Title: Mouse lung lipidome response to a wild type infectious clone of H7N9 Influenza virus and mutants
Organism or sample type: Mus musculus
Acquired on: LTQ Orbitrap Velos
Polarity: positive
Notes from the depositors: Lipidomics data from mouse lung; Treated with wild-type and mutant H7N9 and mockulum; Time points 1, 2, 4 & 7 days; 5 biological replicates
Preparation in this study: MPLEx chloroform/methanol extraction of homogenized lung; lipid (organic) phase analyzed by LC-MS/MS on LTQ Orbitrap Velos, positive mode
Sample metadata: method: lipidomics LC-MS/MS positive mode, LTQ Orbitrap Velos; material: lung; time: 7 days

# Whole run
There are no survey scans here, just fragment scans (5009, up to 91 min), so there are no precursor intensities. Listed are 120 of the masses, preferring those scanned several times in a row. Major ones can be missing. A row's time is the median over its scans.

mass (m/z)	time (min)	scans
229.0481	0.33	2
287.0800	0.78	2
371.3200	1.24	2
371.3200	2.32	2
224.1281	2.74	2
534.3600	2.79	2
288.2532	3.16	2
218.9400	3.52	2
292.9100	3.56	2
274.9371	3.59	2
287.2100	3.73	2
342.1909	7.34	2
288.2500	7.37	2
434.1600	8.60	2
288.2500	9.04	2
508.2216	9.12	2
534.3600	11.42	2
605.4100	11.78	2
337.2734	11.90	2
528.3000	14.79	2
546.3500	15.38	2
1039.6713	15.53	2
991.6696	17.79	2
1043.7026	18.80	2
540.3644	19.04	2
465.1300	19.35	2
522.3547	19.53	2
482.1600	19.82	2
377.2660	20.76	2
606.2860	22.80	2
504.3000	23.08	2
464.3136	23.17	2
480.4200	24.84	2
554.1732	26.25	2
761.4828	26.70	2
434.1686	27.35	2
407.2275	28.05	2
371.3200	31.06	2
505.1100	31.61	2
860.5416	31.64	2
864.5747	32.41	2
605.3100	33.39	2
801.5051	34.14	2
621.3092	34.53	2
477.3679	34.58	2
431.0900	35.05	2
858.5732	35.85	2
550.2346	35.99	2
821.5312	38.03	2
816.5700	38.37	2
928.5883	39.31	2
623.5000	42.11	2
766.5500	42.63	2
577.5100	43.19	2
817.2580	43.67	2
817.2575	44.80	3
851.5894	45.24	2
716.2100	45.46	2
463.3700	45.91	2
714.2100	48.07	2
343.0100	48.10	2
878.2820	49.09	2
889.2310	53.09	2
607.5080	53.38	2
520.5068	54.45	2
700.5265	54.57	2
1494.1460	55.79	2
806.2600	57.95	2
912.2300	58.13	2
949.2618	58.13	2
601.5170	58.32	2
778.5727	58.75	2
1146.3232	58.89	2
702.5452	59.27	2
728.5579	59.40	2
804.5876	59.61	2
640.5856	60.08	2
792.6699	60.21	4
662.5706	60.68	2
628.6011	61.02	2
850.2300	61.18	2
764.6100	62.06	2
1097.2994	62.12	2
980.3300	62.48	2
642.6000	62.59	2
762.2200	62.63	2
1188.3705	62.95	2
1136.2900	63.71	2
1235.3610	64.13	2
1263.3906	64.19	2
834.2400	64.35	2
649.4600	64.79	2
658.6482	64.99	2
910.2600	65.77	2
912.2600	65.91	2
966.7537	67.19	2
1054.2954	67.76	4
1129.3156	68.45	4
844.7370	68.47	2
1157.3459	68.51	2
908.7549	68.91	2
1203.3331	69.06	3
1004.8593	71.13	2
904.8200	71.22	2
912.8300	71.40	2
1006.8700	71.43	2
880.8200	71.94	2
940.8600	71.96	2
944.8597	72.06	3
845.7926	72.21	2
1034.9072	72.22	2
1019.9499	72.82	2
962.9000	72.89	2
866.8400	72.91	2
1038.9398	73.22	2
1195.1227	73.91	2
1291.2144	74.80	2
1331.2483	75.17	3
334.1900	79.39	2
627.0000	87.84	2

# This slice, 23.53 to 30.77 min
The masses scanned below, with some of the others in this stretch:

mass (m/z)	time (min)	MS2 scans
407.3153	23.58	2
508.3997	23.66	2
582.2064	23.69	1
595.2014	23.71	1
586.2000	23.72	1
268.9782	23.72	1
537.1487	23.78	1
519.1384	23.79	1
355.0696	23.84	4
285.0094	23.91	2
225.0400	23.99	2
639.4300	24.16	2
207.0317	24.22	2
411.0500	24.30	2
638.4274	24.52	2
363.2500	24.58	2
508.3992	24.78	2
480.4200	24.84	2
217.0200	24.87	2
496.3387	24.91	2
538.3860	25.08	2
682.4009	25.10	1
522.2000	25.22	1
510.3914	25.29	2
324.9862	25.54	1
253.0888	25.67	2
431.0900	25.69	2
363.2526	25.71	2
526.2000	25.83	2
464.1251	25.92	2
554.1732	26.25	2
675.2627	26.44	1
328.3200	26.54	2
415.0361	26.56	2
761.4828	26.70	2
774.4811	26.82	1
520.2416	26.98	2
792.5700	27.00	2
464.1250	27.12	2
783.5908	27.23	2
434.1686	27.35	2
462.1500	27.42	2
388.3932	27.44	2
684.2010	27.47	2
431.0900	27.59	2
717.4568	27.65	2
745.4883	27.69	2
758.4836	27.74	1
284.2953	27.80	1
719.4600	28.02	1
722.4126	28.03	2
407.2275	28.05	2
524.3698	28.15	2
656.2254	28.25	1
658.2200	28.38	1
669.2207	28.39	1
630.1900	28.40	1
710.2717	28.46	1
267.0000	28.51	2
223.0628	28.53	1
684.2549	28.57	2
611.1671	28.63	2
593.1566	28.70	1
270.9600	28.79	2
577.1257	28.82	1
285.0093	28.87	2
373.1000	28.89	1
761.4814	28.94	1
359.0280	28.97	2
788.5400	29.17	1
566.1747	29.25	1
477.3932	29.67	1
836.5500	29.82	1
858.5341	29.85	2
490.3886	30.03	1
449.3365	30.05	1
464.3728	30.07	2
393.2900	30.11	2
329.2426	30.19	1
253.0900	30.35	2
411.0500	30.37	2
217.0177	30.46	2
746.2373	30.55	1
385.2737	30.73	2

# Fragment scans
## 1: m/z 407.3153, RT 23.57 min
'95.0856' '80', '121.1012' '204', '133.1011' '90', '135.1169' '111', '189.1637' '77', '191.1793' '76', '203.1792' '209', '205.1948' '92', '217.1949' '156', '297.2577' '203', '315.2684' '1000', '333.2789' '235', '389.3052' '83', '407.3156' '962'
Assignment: Likely formula C25H42O4 ([M+H]+, ion C25H43O4+).
Peak assignments:
  407.3156 = C25H43O4+ (precursor)
  389.3052 = C25H41O3+ (H2O lost)
  333.2789 = C22H37O2+ (C3H6O2 lost)
  315.2684 = C22H35O+ (C3H8O3 lost)
  297.2577 = C22H33+
  217.1949 = C16H25+
  205.1948 = C15H25+
  203.1792 = C15H23+
  191.1793 = C14H23+
  189.1637 = C14H21+
  135.1169 = C10H15+
  133.1011 = C10H13+
  121.1012 = C9H13+
  95.0856 = C7H11+

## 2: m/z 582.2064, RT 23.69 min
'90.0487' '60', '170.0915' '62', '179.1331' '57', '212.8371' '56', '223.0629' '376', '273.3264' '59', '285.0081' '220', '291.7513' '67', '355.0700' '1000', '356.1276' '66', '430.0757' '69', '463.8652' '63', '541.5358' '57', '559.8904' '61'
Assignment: Reads as siloxane background ion.

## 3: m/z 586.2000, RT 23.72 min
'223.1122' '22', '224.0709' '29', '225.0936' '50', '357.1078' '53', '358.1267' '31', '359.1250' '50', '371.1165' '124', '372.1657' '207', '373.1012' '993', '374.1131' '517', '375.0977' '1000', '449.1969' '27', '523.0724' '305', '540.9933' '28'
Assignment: Tentative formulas, best first: C32H32N3O6S+, score 0.10.

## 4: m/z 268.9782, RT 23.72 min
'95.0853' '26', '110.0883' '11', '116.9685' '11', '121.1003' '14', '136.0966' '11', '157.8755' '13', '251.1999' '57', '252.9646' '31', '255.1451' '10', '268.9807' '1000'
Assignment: Not annotated.

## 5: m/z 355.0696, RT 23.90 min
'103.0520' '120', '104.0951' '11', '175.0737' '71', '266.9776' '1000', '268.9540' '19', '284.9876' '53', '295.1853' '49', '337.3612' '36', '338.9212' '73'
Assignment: Reads as siloxane background ion. A better scan would help confirm this.

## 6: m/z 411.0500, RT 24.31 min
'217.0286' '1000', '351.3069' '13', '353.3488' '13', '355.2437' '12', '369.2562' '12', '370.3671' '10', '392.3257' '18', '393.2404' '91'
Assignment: Tentative formulas, best first: C19H16NaO7S+, score 0.41.

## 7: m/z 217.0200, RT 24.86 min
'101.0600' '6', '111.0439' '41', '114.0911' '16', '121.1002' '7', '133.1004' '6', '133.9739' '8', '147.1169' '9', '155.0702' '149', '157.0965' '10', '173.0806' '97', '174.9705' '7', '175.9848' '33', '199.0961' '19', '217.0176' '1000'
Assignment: Not annotated.

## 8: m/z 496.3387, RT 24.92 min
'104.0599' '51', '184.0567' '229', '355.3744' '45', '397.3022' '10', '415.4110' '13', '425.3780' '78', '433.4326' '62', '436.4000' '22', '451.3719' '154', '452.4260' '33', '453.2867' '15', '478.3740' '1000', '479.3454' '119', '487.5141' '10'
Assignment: The ion is C24H51NO7P+. A better scan would help confirm this. Much of the strong signal is not assigned to this ion.

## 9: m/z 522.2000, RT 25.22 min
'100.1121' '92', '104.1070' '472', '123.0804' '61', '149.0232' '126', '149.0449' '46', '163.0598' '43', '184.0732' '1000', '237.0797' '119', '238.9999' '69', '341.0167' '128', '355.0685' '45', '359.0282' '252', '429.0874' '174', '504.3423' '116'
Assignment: Low-mass fragments fit 123.0804 C8H11O+, 104.1070 C5H14NO+, 100.1121 C6H14N+. Often a marker: 104.1070 (choline); isomers are possible.

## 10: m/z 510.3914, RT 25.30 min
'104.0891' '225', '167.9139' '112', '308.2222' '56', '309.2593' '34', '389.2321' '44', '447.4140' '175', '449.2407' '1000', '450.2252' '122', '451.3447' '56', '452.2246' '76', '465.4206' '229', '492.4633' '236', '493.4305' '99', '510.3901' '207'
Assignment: The ion is C26H57NO6P+. A better scan would help confirm this. Much of the strong signal is not assigned to this ion.

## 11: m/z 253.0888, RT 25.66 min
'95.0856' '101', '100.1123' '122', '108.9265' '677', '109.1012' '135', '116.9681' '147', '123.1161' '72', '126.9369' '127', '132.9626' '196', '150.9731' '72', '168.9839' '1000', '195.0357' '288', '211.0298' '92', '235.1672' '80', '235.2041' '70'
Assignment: Low-mass fragments fit 123.1161 C9H15+, 109.1012 C8H13+, 95.0856 C7H11+.

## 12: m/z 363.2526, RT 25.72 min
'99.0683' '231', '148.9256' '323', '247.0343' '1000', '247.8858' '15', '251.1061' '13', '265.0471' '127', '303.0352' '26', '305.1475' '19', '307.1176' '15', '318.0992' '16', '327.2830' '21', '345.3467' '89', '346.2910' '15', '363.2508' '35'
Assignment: The ion is C22H35O4+. A better scan would help confirm this. Much of the strong signal is not assigned to this ion.

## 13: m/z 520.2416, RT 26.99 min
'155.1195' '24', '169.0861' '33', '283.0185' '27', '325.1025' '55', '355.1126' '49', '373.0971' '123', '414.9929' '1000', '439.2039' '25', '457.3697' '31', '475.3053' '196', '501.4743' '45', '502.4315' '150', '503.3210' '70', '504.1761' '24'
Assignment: Reads as siloxane background ion. A better scan would help confirm this.

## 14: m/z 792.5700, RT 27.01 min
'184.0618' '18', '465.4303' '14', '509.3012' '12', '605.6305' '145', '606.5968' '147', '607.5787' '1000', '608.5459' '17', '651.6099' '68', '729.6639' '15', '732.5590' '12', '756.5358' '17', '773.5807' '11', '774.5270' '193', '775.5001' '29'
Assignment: Tentative composition C42H83NO10P+. A better scan would help confirm this.

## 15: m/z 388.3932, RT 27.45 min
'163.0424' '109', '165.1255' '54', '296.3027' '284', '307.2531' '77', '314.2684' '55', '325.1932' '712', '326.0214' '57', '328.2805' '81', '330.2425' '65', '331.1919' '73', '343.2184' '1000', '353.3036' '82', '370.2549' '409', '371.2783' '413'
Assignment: The ion is C27H50N+. A better scan would help confirm this.

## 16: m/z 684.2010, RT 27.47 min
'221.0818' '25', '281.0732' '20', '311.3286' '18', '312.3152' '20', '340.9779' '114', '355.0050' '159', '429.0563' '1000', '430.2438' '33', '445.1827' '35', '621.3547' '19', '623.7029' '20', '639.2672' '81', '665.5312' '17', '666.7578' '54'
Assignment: Reads as siloxane background ion. A better scan would help confirm this.

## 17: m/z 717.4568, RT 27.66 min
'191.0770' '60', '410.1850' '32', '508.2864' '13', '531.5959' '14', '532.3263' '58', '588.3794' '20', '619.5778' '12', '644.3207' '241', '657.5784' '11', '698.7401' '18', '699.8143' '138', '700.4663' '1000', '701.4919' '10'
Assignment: Tentative composition C42H61N4O6+. A better scan would help confirm this. Much of the strong signal is not assigned to this ion.

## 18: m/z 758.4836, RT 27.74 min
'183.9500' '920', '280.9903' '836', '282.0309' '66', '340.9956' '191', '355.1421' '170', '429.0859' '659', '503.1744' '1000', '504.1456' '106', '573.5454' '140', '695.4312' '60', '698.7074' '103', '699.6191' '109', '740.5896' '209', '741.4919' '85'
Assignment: Tentative composition C44H64N5O6+. Another ion of the same compound would help confirm this. Much of the strong signal is not assigned to this ion.

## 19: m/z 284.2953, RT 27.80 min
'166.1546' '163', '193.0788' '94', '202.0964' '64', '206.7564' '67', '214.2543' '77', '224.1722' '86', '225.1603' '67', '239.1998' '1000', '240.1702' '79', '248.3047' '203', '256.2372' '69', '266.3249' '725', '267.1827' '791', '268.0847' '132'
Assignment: Tentative composition C18H38NO+. A better scan would help confirm this. Much of the strong signal is not assigned to this ion.

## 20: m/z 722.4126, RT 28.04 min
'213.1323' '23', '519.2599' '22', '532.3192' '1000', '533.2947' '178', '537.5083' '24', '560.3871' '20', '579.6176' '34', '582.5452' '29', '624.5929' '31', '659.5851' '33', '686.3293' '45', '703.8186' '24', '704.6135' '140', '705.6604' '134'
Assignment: [M+Na]+ of C42H57N3O6; best candidate, uncertain: Antioxidant TH-1790, Cc1cc(C(C)(C)C)c(O)c(C)c1Cn1c(=O)n(Cc2c(C)cc(C(C)(C)C)c(O)c2C)c(=O)n(Cc2c(C)cc(C(C)(C)C)c(O)c2C)c1=O. A better scan would help confirm this.
Ranked candidates for C42H57N3O6 [M+Na]+:
  Antioxidant TH-1790, Cc1cc(C(C)(C)C)c(O)c(C)c1Cn1c(=O)n(Cc2c(C)cc(C(C)(C)C)c(O)c2C)c(=O)n(Cc2c(C)cc(C(C)(C)C)c(O)c2C)c1=O (0.53)
  CCc1cc(Cn2c(=O)n(Cc3cc(CC)c(O)c(C(C)(C)C)c3)c(=O)n(Cc3cc(CC)c(O)c(C(C)(C)C)c3)c2=O)cc(C(C)(C)C)c1O (0.03)
  CC(C)c1cc(Cn2c(=O)n(Cc3cc(C(C)C)c(O)c(C(C)C)c3)c(=O)n(Cc3cc(C(C)C)c(O)c(C(C)C)c3)c2=O)cc(C(C)C)c1O (0.03)
  something else (0.41)

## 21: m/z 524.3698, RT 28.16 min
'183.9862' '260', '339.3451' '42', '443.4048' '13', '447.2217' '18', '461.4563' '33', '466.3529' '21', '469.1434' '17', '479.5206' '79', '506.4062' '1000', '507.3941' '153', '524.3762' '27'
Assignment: Tentative composition C26H55NO7P+. Much of the strong signal is not assigned to this ion.

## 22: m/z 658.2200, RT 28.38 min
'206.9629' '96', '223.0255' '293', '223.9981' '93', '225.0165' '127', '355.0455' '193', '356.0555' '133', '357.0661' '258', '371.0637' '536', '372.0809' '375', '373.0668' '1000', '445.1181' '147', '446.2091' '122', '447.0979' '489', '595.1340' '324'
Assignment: Tentative formulas, best first: C29H37N3NaO13+, score 0.14.

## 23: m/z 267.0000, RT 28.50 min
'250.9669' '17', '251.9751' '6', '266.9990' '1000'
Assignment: Reads as inorganic or metal-containing ion. A better scan would help confirm this.

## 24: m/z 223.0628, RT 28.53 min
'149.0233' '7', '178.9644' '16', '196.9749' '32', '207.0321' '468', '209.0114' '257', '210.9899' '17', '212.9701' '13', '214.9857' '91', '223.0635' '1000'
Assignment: Reads as siloxane background ion.

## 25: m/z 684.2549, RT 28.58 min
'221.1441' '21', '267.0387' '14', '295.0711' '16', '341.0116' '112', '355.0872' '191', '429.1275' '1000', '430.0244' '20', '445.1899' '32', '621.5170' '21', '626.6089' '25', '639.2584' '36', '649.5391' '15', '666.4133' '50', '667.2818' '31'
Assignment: Reads as siloxane background ion. A better scan would help confirm this.

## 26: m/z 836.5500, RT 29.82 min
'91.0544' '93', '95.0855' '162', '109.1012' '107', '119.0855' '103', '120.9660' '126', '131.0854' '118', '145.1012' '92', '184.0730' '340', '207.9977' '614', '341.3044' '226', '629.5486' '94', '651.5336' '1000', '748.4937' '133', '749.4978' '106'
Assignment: Low-mass fragments fit 145.1012 C11H13+, 131.0854 C10H11+, 119.0855 C9H11+, 109.1012 C8H13+, 95.0855 C7H11+, 91.0544 C7H7+.

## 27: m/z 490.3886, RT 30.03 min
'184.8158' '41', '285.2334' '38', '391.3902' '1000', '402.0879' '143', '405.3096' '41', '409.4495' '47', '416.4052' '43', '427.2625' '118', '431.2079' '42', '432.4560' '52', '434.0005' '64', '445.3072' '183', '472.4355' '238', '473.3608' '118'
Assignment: Tentative composition C30H52NO4+.

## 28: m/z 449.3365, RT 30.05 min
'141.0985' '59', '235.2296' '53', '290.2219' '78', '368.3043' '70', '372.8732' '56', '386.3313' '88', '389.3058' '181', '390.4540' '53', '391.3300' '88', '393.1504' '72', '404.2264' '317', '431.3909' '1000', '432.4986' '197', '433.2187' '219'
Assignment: Tentative composition C26H45N2O4+. A better scan would help confirm this. Much of the strong signal is not assigned to this ion.

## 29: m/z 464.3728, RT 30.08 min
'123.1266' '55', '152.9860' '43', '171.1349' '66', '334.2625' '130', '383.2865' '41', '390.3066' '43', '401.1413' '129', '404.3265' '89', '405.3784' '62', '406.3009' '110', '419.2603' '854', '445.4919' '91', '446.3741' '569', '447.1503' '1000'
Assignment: Tentative composition C28H50NO4+. A better scan would help confirm this. Much of the strong signal is not assigned to this ion.

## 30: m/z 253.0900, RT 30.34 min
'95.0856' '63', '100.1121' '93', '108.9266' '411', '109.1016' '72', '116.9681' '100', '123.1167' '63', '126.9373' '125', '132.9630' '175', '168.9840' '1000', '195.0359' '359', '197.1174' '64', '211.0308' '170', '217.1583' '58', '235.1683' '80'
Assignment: Low-mass fragments fit 123.1167 C9H15+, 109.1016 C8H13+, 95.0856 C7H11+.

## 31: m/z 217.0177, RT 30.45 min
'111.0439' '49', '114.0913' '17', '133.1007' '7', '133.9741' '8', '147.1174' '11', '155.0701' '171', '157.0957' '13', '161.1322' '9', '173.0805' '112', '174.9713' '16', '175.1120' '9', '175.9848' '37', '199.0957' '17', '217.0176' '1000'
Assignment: Low-mass fragments fit 111.0439 C6H7O2+.

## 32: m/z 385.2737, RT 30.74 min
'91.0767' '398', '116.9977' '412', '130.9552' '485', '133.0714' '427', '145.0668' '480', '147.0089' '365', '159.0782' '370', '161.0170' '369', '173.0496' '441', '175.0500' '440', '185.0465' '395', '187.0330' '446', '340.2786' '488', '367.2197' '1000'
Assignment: The ion is C25H37O3+. A better scan would help confirm this. Much of the strong signal is not assigned to this ion.

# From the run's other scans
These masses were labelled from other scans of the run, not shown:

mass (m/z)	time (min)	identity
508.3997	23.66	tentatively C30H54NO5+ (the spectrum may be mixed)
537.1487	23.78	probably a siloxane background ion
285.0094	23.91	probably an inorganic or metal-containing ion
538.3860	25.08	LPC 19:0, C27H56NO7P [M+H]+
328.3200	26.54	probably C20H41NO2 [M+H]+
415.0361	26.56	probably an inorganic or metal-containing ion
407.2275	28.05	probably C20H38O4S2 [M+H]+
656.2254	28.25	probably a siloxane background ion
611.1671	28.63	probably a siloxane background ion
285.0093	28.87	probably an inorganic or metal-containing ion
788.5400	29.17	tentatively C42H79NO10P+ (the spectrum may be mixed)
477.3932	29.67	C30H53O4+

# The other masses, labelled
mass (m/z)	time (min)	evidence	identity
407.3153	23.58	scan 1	probably C25H42O4 [M+H]+
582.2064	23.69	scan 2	probably a siloxane background ion
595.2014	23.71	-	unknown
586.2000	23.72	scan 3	unknown
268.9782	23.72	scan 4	unknown
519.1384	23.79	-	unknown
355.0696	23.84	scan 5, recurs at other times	probably a siloxane background ion (perhaps background, or a peak's tail)
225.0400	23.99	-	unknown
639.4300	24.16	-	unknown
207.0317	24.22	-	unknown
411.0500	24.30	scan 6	unknown
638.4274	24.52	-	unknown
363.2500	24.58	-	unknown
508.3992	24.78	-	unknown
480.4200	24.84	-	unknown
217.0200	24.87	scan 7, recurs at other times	unknown (perhaps background, or a peak's tail)
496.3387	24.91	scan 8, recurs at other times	probably C24H51NO7P+ (the spectrum may be mixed) (perhaps background, or a peak's tail)
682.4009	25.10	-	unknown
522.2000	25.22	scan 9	unknown
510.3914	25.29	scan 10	probably C26H57NO6P+ (the spectrum may be mixed)
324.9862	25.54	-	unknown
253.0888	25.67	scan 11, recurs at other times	unknown (perhaps background, or a peak's tail)
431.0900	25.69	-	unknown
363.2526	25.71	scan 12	probably C22H35O4+ (the spectrum may be mixed)
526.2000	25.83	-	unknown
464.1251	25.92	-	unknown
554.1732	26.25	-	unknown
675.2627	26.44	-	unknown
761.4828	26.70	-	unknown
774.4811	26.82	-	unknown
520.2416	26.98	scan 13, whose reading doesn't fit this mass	unknown
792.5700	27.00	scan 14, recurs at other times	tentatively C42H83NO10P+ (perhaps background, or a peak's tail)
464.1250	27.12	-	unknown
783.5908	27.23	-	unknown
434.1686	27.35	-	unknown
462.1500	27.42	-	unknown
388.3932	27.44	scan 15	probably C27H50N+
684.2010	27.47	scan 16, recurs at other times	probably a siloxane background ion (perhaps background, or a peak's tail)
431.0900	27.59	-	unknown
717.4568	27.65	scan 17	tentatively C42H61N4O6+ (the spectrum may be mixed)
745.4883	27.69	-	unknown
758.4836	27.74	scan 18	tentatively C44H64N5O6+ (the spectrum may be mixed)
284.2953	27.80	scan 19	tentatively C18H38NO+ (the spectrum may be mixed)
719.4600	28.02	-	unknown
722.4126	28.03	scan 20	tentatively Antioxidant TH-1790, C42H57N3O6 [M+Na]+, usually a lab contaminant
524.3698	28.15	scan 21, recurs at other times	tentatively C26H55NO7P+ (the spectrum may be mixed) (perhaps background, or a peak's tail)
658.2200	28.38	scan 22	unknown
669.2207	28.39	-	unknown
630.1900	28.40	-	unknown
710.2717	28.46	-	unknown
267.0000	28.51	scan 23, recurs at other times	probably an inorganic or metal-containing ion (perhaps background, or a peak's tail)
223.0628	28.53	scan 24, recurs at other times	probably a siloxane background ion (perhaps background, or a peak's tail)
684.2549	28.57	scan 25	probably a siloxane background ion
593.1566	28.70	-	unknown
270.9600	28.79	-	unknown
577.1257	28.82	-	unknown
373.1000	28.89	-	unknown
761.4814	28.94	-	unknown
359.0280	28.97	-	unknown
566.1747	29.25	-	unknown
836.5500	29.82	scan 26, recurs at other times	unknown (perhaps background, or a peak's tail)
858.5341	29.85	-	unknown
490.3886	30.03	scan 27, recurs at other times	tentatively C30H52NO4+ (perhaps background, or a peak's tail)
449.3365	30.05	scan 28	tentatively C26H45N2O4+ (the spectrum may be mixed)
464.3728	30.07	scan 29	tentatively C28H50NO4+ (the spectrum may be mixed)
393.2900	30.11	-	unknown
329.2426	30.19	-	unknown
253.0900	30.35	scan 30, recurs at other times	unknown (perhaps background, or a peak's tail)
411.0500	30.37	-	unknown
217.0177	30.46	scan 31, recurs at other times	unknown (perhaps background, or a peak's tail)
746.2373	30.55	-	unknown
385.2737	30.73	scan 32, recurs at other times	probably C25H37O3+ (the spectrum may be mixed) (perhaps background, or a peak's tail)